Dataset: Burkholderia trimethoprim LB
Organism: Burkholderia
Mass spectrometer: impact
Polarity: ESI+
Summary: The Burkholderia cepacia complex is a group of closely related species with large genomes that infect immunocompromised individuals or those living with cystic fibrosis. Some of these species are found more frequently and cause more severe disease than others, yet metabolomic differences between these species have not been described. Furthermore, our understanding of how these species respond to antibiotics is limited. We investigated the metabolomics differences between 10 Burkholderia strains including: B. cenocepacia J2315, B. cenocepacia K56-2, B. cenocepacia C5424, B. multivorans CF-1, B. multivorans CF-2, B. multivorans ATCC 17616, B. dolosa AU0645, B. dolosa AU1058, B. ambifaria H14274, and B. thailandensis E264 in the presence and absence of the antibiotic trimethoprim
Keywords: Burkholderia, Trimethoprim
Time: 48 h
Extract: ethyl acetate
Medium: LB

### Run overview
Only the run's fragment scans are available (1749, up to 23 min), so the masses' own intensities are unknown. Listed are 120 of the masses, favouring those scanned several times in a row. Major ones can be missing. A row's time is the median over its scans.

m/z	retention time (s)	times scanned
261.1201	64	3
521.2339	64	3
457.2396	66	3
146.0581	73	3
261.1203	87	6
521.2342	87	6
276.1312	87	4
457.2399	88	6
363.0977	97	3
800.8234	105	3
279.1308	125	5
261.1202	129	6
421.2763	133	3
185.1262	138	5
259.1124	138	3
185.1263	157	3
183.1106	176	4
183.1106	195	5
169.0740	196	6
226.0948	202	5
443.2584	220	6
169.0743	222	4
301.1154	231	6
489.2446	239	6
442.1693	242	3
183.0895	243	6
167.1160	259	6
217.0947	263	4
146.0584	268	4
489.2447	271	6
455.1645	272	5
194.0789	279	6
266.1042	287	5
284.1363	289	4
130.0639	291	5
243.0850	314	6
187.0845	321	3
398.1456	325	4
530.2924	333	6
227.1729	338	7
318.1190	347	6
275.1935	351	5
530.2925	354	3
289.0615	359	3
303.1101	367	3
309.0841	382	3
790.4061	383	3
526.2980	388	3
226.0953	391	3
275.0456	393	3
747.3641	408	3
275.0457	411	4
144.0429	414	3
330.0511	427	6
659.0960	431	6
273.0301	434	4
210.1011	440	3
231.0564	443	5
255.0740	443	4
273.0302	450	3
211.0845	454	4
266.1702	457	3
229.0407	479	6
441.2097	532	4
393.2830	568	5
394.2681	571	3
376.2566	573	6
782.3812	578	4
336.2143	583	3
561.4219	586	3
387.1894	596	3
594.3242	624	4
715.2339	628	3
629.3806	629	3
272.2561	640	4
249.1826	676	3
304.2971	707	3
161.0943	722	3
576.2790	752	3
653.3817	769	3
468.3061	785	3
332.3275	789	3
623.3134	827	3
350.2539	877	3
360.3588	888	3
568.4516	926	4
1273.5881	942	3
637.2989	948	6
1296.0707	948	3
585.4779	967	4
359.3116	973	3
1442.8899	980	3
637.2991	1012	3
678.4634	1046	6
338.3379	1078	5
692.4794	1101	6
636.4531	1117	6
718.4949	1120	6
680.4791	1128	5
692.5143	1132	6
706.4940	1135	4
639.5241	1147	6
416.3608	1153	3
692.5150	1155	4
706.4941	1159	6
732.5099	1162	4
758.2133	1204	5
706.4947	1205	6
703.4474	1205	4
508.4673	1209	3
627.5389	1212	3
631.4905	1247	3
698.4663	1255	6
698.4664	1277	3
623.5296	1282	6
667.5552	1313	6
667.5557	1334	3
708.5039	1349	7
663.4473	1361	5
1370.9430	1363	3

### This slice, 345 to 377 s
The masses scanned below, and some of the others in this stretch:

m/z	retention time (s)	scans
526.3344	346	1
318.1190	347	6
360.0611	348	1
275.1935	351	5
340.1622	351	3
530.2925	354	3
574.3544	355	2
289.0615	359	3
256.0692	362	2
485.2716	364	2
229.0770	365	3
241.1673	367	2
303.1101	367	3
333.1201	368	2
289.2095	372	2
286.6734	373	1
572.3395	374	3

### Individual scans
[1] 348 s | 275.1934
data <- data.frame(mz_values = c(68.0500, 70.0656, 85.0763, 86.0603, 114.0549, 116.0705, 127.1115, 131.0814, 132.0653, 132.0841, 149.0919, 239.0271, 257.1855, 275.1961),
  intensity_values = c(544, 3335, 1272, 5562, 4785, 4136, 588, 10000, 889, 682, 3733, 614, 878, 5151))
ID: Ion C13H27N2O4+, likely [M+H]+ of C13H26N2O4; structure open. (p = 1.00). Likely class: Carboxylic acids and derivatives.
Ranked candidates for C13H26N2O4 [M+H]+: CCCCCCCC(=O)N(O)CCCC(N)C(=O)O (in silico): 0.13 | something else: 0.87
Annotated peaks: 68.0500 = C4H6N+ | 70.0656 = C4H8N+ | 85.0763 = C4H9N2+ loss of C9H18O4 | 86.0603 = C4H8NO+ loss of C9H19NO3 | 114.0549 = C5H8NO2+ loss of C8H19NO2 | 116.0705 = C5H10NO2+ loss of C8H17NO2 | 127.1115 = C8H15O+ loss of C5H12N2O3 | 131.0814 = C5H11N2O2+ loss of C8H16O2 | 132.0653 = C5H10NO3+ loss of C8H17NO | 149.0919 = C5H13N2O3+ loss of C8H14O | 257.1855 = C13H25N2O3+ loss of H2O | 275.1961 = C13H27N2O4+ precursor

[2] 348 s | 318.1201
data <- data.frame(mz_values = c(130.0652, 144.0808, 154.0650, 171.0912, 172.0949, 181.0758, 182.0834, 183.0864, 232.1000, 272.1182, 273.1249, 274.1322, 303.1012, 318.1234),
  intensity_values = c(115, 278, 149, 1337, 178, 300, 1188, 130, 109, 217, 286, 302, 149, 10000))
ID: Composition C19H16N3O2+; not identified further. (p = 0.95).
Annotated peaks: 130.0652 = C9H8N+ loss of C10H8N2O2 | 144.0808 = C10H10N+ loss of C9H6N2O2 | 154.0650 = C11H8N+ loss of C8H8N2O2 | 171.0912 = C11H11N2+ loss of C8H5NO2 | 181.0758 = C12H9N2+ loss of C7H7NO2 | 182.0834 = C12H10N2+• | 272.1182 = C18H14N3+ loss of CH2O2 | 273.1249 = C18H15N3+• | 274.1322 = C18H16N3+ loss of CO2 | 303.1012 = C18H13N3O2+• | 318.1234 = C19H16N3O2+ precursor

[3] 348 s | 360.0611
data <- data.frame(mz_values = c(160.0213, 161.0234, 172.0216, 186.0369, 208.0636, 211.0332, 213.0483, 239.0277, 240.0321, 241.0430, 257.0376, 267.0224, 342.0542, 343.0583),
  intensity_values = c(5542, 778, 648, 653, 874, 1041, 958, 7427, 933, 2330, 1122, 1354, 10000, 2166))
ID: Ion C16H14N3O5S+, likely [M+H]+ of C16H13N3O5S; structure open. (p = 0.99). Likely class: Carboxylic acids and derivatives.
Ranked candidates for C16H13N3O5S [M+H]+: Indolokine A8, O=C(O)CNC(=O)C1=NC(C(=O)O)=C(c2c[nH]c3ccccc23)SC1: 0.49 | something else: 0.51
Annotated peaks: 160.0213 = C9H6NS+ | 172.0216 = C10H6NS+ loss of C6H8N2O5 | 186.0369 = C11H8NS+ loss of C5H6N2O5 | 211.0332 = C12H7N2S+ loss of C4H7NO5 | 213.0483 = C12H9N2S+ loss of C4H5NO5 | 239.0277 = C13H7N2OS+ loss of C3H7NO4 | 241.0430 = C13H9N2OS+ loss of C3H5NO4 | 257.0376 = C13H9N2O2S+ loss of C3H5NO3 | 342.0542 = C16H12N3O4S+ loss of H2O

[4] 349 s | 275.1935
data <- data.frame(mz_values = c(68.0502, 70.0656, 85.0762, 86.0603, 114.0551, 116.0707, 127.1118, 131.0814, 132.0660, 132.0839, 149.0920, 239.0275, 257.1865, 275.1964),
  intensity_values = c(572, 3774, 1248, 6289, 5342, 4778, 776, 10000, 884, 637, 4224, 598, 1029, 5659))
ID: Ion C13H27N2O4+, likely [M+H]+ of C13H26N2O4; structure open. (p = 1.00). Likely class: Carboxylic acids and derivatives.
Ranked candidates for C13H26N2O4 [M+H]+: CCCCCCCC(=O)N(O)CCCC(N)C(=O)O (in silico): 0.13 | something else: 0.87
Annotated peaks: 68.0502 = C4H6N+ | 70.0656 = C4H8N+ | 85.0762 = C4H9N2+ loss of C9H18O4 | 86.0603 = C4H8NO+ loss of C9H19NO3 | 114.0551 = C5H8NO2+ loss of C8H19NO2 | 116.0707 = C5H10NO2+ loss of C8H17NO2 | 127.1118 = C8H15O+ loss of C5H12N2O3 | 131.0814 = C5H11N2O2+ loss of C8H16O2 | 132.0660 = C5H10NO3+ loss of C8H17NO | 149.0920 = C5H13N2O3+ loss of C8H14O | 257.1865 = C13H25N2O3+ loss of H2O | 275.1964 = C13H27N2O4+ precursor

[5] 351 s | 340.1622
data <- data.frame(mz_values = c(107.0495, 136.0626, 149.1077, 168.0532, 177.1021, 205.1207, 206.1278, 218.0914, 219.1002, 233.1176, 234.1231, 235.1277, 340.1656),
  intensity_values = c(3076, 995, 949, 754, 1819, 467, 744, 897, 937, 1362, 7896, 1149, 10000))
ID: Ion C19H22N3O3+, likely [M+H]+ of C19H21N3O3; structure open. This scan alone may not settle the call. (p = 0.75).
Annotated peaks: 107.0495 = C7H7O+ | 136.0626 = C7H8N2O+• | 149.1077 = C9H13N2+ loss of C10H9NO3 | 177.1021 = C10H13N2O+ loss of C9H9NO2 | 206.1278 = C11H16N3O+ loss of C8H6O2 | 218.0914 = C11H12N3O2+ loss of C8H10O | 219.1002 = C11H13N3O2+• | 233.1176 = C14H17O3+ loss of C5H5N3 | 234.1231 = C12H16N3O2+ loss of C7H6O | 340.1656 = C19H22N3O3+ precursor

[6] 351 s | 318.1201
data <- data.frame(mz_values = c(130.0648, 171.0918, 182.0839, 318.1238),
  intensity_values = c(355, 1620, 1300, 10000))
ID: Ion formula probably C19H16N3O2+. This scan alone may not settle the call. (p = 0.78).
Annotated peaks: 130.0648 = C9H8N+ loss of C10H8N2O2 | 171.0918 = C11H11N2+ loss of C8H5NO2 | 182.0839 = C12H10N2+• | 318.1238 = C19H16N3O2+ precursor

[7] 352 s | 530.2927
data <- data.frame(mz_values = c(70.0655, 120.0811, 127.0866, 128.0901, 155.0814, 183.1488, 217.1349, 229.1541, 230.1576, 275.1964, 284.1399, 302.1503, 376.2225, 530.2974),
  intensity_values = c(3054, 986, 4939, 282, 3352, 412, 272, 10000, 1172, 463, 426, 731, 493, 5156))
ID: Ion C27H40N5O6+, likely [M+H]+ of C27H39N5O6; structure open. (p = 1.00). Likely class: Polypeptides.
Ranked candidates for C27H39N5O6 [M+H]+: CCC(C)C(NC(=O)C1CCCN1C(=O)C(Cc1ccccc1)NC(=O)C1CCCN1C(=O)CN)C(=O)O: 0.49 | CC(C)CC(NC(=O)C1CCCN1C(=O)C(Cc1ccccc1)NC(=O)C1CCCN1C(=O)CN)C(=O)O: 0.21 | something else: 0.30
Annotated peaks: 70.0655 = C4H8N+ | 120.0811 = C8H10N+ | 127.0866 = C6H11N2O+ | 155.0814 = C7H11N2O2+ | 183.1488 = C10H19N2O+ | 229.1541 = C11H21N2O3+ | 275.1964 = C13H27N2O4+ | 284.1399 = C16H18N3O2+ | 302.1503 = C16H20N3O3+ | 376.2225 = C20H30N3O4+ loss of C7H10N2O2 | 530.2974 = C27H40N5O6+ precursor

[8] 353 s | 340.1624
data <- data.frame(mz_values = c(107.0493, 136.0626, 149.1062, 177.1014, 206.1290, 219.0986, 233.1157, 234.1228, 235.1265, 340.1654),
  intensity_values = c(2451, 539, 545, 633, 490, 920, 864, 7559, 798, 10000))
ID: Ion C19H22N3O3+, likely [M+H]+ of C19H21N3O3; structure open. (p = 0.81).
Annotated peaks: 107.0493 = C7H7O+ | 149.1062 = C9H13N2+ loss of C10H9NO3 | 177.1014 = C10H13N2O+ loss of C9H9NO2 | 206.1290 = C11H16N3O+ loss of C8H6O2 | 233.1157 = C12H15N3O2+• | 234.1228 = C12H16N3O2+ loss of C7H6O | 340.1654 = C19H22N3O3+ precursor

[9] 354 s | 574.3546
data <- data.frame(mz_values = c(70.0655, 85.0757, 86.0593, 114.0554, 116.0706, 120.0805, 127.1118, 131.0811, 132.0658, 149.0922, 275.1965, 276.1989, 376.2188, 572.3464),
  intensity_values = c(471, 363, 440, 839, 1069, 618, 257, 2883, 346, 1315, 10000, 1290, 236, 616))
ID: Ion formula probably C28H49N5NaO6+. Another ion of the same compound would help confirm this. (p = 0.54).
Annotated peaks: 70.0655 = C4H8N+ | 86.0593 = C4H8NO+ | 114.0554 = C5H8NO2+ | 116.0706 = C5H10NO2+ | 120.0805 = C8H10N+ | 131.0811 = C5H11N2O2+ | 149.0922 = C5H13N2O3+

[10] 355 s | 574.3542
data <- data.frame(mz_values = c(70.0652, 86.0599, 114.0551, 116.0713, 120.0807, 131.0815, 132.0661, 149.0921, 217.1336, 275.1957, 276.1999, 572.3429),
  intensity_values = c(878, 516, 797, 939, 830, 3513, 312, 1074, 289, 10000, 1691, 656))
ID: Ion formula probably C28H49N5NaO6+. Another ion of the same compound would help confirm this. (p = 0.52).
Annotated peaks: 70.0652 = C4H8N+ | 86.0599 = C4H8NO+ | 114.0551 = C5H8NO2+ | 116.0713 = C5H10NO2+ | 120.0807 = C8H10N+ | 131.0815 = C5H11N2O2+ | 149.0921 = C5H13N2O3+ | 275.1957 = C13H27N2O4+

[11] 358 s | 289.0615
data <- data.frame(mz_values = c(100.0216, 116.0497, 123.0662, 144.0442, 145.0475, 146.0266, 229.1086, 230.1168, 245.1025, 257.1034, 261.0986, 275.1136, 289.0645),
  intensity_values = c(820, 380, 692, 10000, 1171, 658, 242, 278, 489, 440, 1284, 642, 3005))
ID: Ion C14H13N2O3S+, likely [M+H]+ of C14H12N2O3S; structure open. (p = 0.82).
Annotated peaks: 100.0216 = C4H6NS+ loss of C10H7NO3 | 144.0442 = C9H6NO+ loss of C5H7NO2S | 146.0266 = C5H8NO2S+ loss of C9H5NO | 289.0645 = C14H13N2O3S+ precursor

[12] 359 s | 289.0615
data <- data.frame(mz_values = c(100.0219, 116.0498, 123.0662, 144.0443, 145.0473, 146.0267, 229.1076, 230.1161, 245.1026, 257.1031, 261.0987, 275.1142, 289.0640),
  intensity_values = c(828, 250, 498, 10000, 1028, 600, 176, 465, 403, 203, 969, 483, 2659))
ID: Ion C14H13N2O3S+, likely [M+H]+ of C14H12N2O3S; structure open. (p = 0.82).
Annotated peaks: 100.0219 = C4H6NS+ loss of C10H7NO3 | 144.0443 = C9H6NO+ loss of C5H7NO2S | 146.0267 = C5H8NO2S+ loss of C9H5NO | 289.0640 = C14H13N2O3S+ precursor

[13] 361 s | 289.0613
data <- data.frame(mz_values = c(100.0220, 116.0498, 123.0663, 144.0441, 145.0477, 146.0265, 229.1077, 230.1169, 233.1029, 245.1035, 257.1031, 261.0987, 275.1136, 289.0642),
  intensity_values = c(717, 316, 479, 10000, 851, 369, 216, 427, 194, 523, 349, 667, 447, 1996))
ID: Ion C14H13N2O3S+, likely [M+H]+ of C14H12N2O3S; structure open. (p = 0.82).
Annotated peaks: 100.0220 = C4H6NS+ loss of C10H7NO3 | 144.0441 = C9H6NO+ loss of C5H7NO2S | 289.0642 = C14H13N2O3S+ precursor

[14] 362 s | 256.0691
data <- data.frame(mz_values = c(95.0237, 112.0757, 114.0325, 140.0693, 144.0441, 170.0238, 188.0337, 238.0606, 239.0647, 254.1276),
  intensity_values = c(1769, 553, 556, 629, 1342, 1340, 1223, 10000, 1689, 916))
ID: Ion C13H10N3O3+, likely [M+H]+ of C13H9N3O3; structure open. (p = 0.89).
Annotated peaks: 95.0237 = C4H3N2O+ loss of C9H7NO2 | 144.0441 = C9H6NO+ loss of C4H4N2O2 | 188.0337 = C10H6NO3+ loss of C3H4N2 | 238.0606 = C13H8N3O2+ loss of H2O

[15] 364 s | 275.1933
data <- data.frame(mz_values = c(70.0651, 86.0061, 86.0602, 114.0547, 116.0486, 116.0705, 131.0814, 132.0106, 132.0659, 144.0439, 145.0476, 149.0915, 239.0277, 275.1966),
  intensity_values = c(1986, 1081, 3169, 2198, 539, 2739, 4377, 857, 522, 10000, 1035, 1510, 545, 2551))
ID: Ion C13H27N2O4+, likely [M+H]+ of C13H26N2O4; structure open. (p = 0.94). Likely class: Carboxylic acids and derivatives.
Annotated peaks: 70.0651 = C4H8N+ | 86.0602 = C4H8NO+ loss of C9H19NO3 | 114.0547 = C5H8NO2+ loss of C8H19NO2 | 116.0486 = C8H6N+ | 116.0705 = C5H10NO2+ loss of C8H17NO2 | 131.0814 = C5H11N2O2+ loss of C8H16O2 | 132.0659 = C5H10NO3+ loss of C8H17NO | 149.0915 = C5H13N2O3+ loss of C8H14O | 275.1966 = C13H27N2O4+ precursor

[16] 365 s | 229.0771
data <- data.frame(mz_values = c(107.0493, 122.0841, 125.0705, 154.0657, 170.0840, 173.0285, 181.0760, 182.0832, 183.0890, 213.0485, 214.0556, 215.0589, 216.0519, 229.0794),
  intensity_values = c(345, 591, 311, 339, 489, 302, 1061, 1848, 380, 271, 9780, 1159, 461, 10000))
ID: Ion C13H13N2S+, likely [M+H]+ of C13H12N2S; structure open. (p = 0.98).
Ranked candidates for C13H12N2S [M+H]+: 1-methyl-4-methylthio-beta-carboline, CSc1cnc(C)c2[nH]c3ccccc3c12: 0.41 | CSc1ccc2c(c1)[nH]c1c(C)nccc12 (in silico): 0.03 | CSc1cc2c([nH]c3ccccc32)c(C)n1 (in silico): 0.03 | something else: 0.53
Annotated peaks: 181.0760 = C12H9N2+ loss of CH4S | 182.0832 = C12H10N2+• | 214.0556 = C12H10N2S+• | 229.0794 = C13H13N2S+ precursor

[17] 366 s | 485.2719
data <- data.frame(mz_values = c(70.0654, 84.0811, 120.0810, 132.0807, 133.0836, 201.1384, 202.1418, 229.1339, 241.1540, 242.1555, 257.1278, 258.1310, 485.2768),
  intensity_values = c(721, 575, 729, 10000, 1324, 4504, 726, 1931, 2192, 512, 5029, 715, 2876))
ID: Composition C26H37N4O5+; not identified further. (p = 0.92). Likely class: Carboxylic acids and derivatives.
Annotated peaks: 70.0654 = C4H8N+ | 84.0811 = C5H10N+ | 120.0810 = C8H10N+ | 132.0807 = C9H10N+ | 201.1384 = C13H17N2+ | 229.1339 = C14H17N2O+ | 241.1540 = C12H21N2O3+ | 257.1278 = C15H17N2O2+ | 485.2768 = C26H37N4O5+ precursor

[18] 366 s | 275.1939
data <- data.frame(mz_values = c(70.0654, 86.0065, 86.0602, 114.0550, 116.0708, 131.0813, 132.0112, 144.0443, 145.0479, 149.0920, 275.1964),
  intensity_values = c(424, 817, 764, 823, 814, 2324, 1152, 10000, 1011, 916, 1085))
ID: Ion C13H27N2O4+, likely [M+H]+ of C13H26N2O4; structure open.

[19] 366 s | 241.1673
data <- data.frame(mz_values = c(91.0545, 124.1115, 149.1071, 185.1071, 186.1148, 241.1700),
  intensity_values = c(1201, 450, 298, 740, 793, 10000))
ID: Composition C16H21N2+; not identified further. (p = 0.99).
Annotated peaks: 91.0545 = C7H7+ loss of C9H14N2 | 124.1115 = C8H14N+ loss of C8H7N | 149.1071 = C9H13N2+ loss of C7H8 | 185.1071 = C12H13N2+ loss of C4H8 | 186.1148 = C12H14N2+• | 241.1700 = C16H21N2+ precursor

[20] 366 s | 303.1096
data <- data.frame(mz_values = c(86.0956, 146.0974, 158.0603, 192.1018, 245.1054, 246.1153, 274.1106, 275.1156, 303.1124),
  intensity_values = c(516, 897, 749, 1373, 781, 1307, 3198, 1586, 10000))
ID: Ion C19H15N2O2+, likely [M+H]+ of C19H14N2O2; structure open. (p = 0.76).
Annotated peaks: 158.0603 = C10H8NO+ loss of C9H7NO | 246.1153 = C17H14N2+• | 274.1106 = C18H14N2O+• | 303.1124 = C19H15N2O2+ precursor

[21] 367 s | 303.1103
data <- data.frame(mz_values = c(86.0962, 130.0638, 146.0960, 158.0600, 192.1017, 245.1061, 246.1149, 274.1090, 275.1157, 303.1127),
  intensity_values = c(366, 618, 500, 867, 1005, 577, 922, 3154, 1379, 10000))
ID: Ion C19H15N2O2+, likely [M+H]+ of C19H14N2O2; structure open. (p = 0.76).
Annotated peaks: 158.0600 = C10H8NO+ loss of C9H7NO | 245.1061 = C17H13N2+ loss of C2H2O2 | 246.1149 = C17H14N2+• | 274.1090 = C18H14N2O+• | 303.1127 = C19H15N2O2+ precursor

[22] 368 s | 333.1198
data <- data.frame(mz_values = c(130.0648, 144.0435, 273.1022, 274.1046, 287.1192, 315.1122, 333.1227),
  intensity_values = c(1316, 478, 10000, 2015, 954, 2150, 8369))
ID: Ion C20H17N2O3+, likely [M+H]+ of C20H16N2O3; structure open. (p = 0.94).
Annotated peaks: 130.0648 = C9H8N+ | 144.0435 = C9H6NO+ loss of C11H11NO2 | 273.1022 = C18H13N2O+ loss of C2H4O2 | 287.1192 = C19H15N2O+ loss of CH2O2 | 315.1122 = C20H15N2O2+ loss of H2O | 333.1227 = C20H17N2O3+ precursor

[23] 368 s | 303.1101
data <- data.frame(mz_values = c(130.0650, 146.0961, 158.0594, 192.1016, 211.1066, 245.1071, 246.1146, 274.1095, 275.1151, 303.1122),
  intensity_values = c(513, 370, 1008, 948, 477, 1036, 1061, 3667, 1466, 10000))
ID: Ion C19H15N2O2+, likely [M+H]+ of C19H14N2O2; structure open. (p = 0.76).
Annotated peaks: 130.0650 = C9H8N+ loss of C10H7NO2 | 158.0594 = C10H8NO+ loss of C9H7NO | 245.1071 = C17H13N2+ loss of C2H2O2 | 246.1146 = C17H14N2+• | 274.1095 = C18H14N2O+• | 303.1122 = C19H15N2O2+ precursor

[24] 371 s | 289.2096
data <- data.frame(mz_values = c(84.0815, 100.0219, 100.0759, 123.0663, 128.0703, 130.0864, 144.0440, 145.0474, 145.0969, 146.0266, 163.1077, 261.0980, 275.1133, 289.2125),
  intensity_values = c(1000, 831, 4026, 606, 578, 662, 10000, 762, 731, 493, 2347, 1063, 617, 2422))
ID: Ion formula probably C14H29N2O4+.

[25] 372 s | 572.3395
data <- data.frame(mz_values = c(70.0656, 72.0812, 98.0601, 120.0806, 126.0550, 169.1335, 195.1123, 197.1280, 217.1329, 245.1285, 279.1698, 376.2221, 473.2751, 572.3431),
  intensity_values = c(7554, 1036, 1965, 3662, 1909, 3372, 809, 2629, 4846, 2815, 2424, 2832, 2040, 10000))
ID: [M+H]+ of C30H45N5O6; a weak lead is CC(C)CC(NC(=O)C(Cc1ccccc1)NC(=O)C1CCCN1C(=O)C1CCCN1C(=O)C(N)C(C)C)C(=O)O or something close to it. (p = 0.62). Likely class: Polypeptides.
Annotated peaks: 70.0656 = C4H8N+ | 72.0812 = C4H10N+ | 98.0601 = C5H8NO+ | 120.0806 = C8H10N+ | 126.0550 = C6H8NO2+ | 169.1335 = C9H17N2O+ | 195.1123 = C10H15N2O2+ | 197.1280 = C10H17N2O2+ | 217.1329 = C13H17N2O+ | 245.1285 = C14H17N2O2+ | 279.1698 = C15H23N2O3+ | 376.2221 = C20H30N3O4+ loss of C10H16N2O2 | 473.2751 = C25H37N4O5+ loss of C5H9NO | 572.3431 = C30H46N5O6+ precursor

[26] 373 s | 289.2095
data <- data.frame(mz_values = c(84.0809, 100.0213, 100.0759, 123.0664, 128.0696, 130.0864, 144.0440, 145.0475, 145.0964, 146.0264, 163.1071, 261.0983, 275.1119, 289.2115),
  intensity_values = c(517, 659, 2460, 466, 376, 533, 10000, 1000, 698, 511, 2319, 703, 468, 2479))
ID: Ion formula probably C14H29N2O4+.

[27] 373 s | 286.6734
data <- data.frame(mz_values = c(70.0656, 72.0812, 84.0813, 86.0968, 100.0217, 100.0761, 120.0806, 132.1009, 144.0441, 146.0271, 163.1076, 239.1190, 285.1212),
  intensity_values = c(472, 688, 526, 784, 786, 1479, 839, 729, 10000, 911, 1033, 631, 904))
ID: Low-mass fragments fit 86.0968 C5H12N+, 84.0813 C5H10N+, 72.0812 C4H10N+.

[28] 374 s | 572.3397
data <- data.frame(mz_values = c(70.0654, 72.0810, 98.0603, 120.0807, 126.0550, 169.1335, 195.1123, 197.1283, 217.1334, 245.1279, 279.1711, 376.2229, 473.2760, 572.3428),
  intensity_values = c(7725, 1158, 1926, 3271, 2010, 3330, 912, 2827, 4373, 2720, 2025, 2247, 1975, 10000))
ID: [M+H]+ of C30H45N5O6; a weak lead is CC(C)CC(NC(=O)C(Cc1ccccc1)NC(=O)C1CCCN1C(=O)C1CCCN1C(=O)C(N)C(C)C)C(=O)O or something close to it. (p = 0.62). Likely class: Polypeptides.
Annotated peaks: 70.0654 = C4H8N+ | 72.0810 = C4H10N+ | 98.0603 = C5H8NO+ | 120.0807 = C8H10N+ | 126.0550 = C6H8NO2+ | 169.1335 = C9H17N2O+ | 195.1123 = C10H15N2O2+ | 197.1283 = C10H17N2O2+ | 217.1334 = C13H17N2O+ | 245.1279 = C14H17N2O2+ | 279.1711 = C15H23N2O3+ | 376.2229 = C20H30N3O4+ loss of C10H16N2O2 | 473.2760 = C25H37N4O5+ loss of C5H9NO | 572.3428 = C30H46N5O6+ precursor

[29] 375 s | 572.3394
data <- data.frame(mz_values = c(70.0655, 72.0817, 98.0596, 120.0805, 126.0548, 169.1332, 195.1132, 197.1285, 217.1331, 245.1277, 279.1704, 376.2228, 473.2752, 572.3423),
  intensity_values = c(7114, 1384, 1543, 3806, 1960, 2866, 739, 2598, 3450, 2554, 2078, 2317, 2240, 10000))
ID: [M+H]+ of C30H45N5O6; a weak lead is CC(C)CC(NC(=O)C(Cc1ccccc1)NC(=O)C1CCCN1C(=O)C1CCCN1C(=O)C(N)C(C)C)C(=O)O or something close to it. (p = 0.62). Likely class: Polypeptides.
Annotated peaks: 70.0655 = C4H8N+ | 72.0817 = C4H10N+ | 98.0596 = C5H8NO+ | 120.0805 = C8H10N+ | 126.0548 = C6H8NO2+ | 169.1332 = C9H17N2O+ | 195.1132 = C10H15N2O2+ | 197.1285 = C10H17N2O2+ | 217.1331 = C13H17N2O+ | 245.1277 = C14H17N2O2+ | 279.1704 = C15H23N2O3+ | 376.2228 = C20H30N3O4+ loss of C10H16N2O2 | 473.2752 = C25H37N4O5+ loss of C5H9NO | 572.3423 = C30H46N5O6+ precursor

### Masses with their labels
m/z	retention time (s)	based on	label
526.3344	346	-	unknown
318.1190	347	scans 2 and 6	C19H16N3O2+
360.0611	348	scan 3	probably C16H13N3O5S [M+H]+
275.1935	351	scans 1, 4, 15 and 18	probably C13H26N2O4 [M+H]+
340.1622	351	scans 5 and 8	probably C19H21N3O3 [M+H]+
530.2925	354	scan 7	probably C27H39N5O6 [M+H]+
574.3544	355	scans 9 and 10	tentatively C28H49N5NaO6+
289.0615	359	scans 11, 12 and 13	probably C14H12N2O3S [M+H]+
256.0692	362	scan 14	probably C13H9N3O3 [M+H]+
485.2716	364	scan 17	C26H37N4O5+
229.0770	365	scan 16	probably C13H12N2S [M+H]+
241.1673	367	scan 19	C16H21N2+
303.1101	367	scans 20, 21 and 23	probably C19H14N2O2 [M+H]+
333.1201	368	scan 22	probably C20H16N2O3 [M+H]+
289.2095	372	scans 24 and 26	tentatively C14H29N2O4+
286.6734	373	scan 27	unknown
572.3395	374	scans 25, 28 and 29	tentatively CC(C)CC(NC(=O)C(Cc1ccccc1)NC(=O)C1CCCN1C(=O)C1CCCN1C(=O)C(N)C(C)C)C(=O)O or an isomer, C30H45N5O6 [M+H]+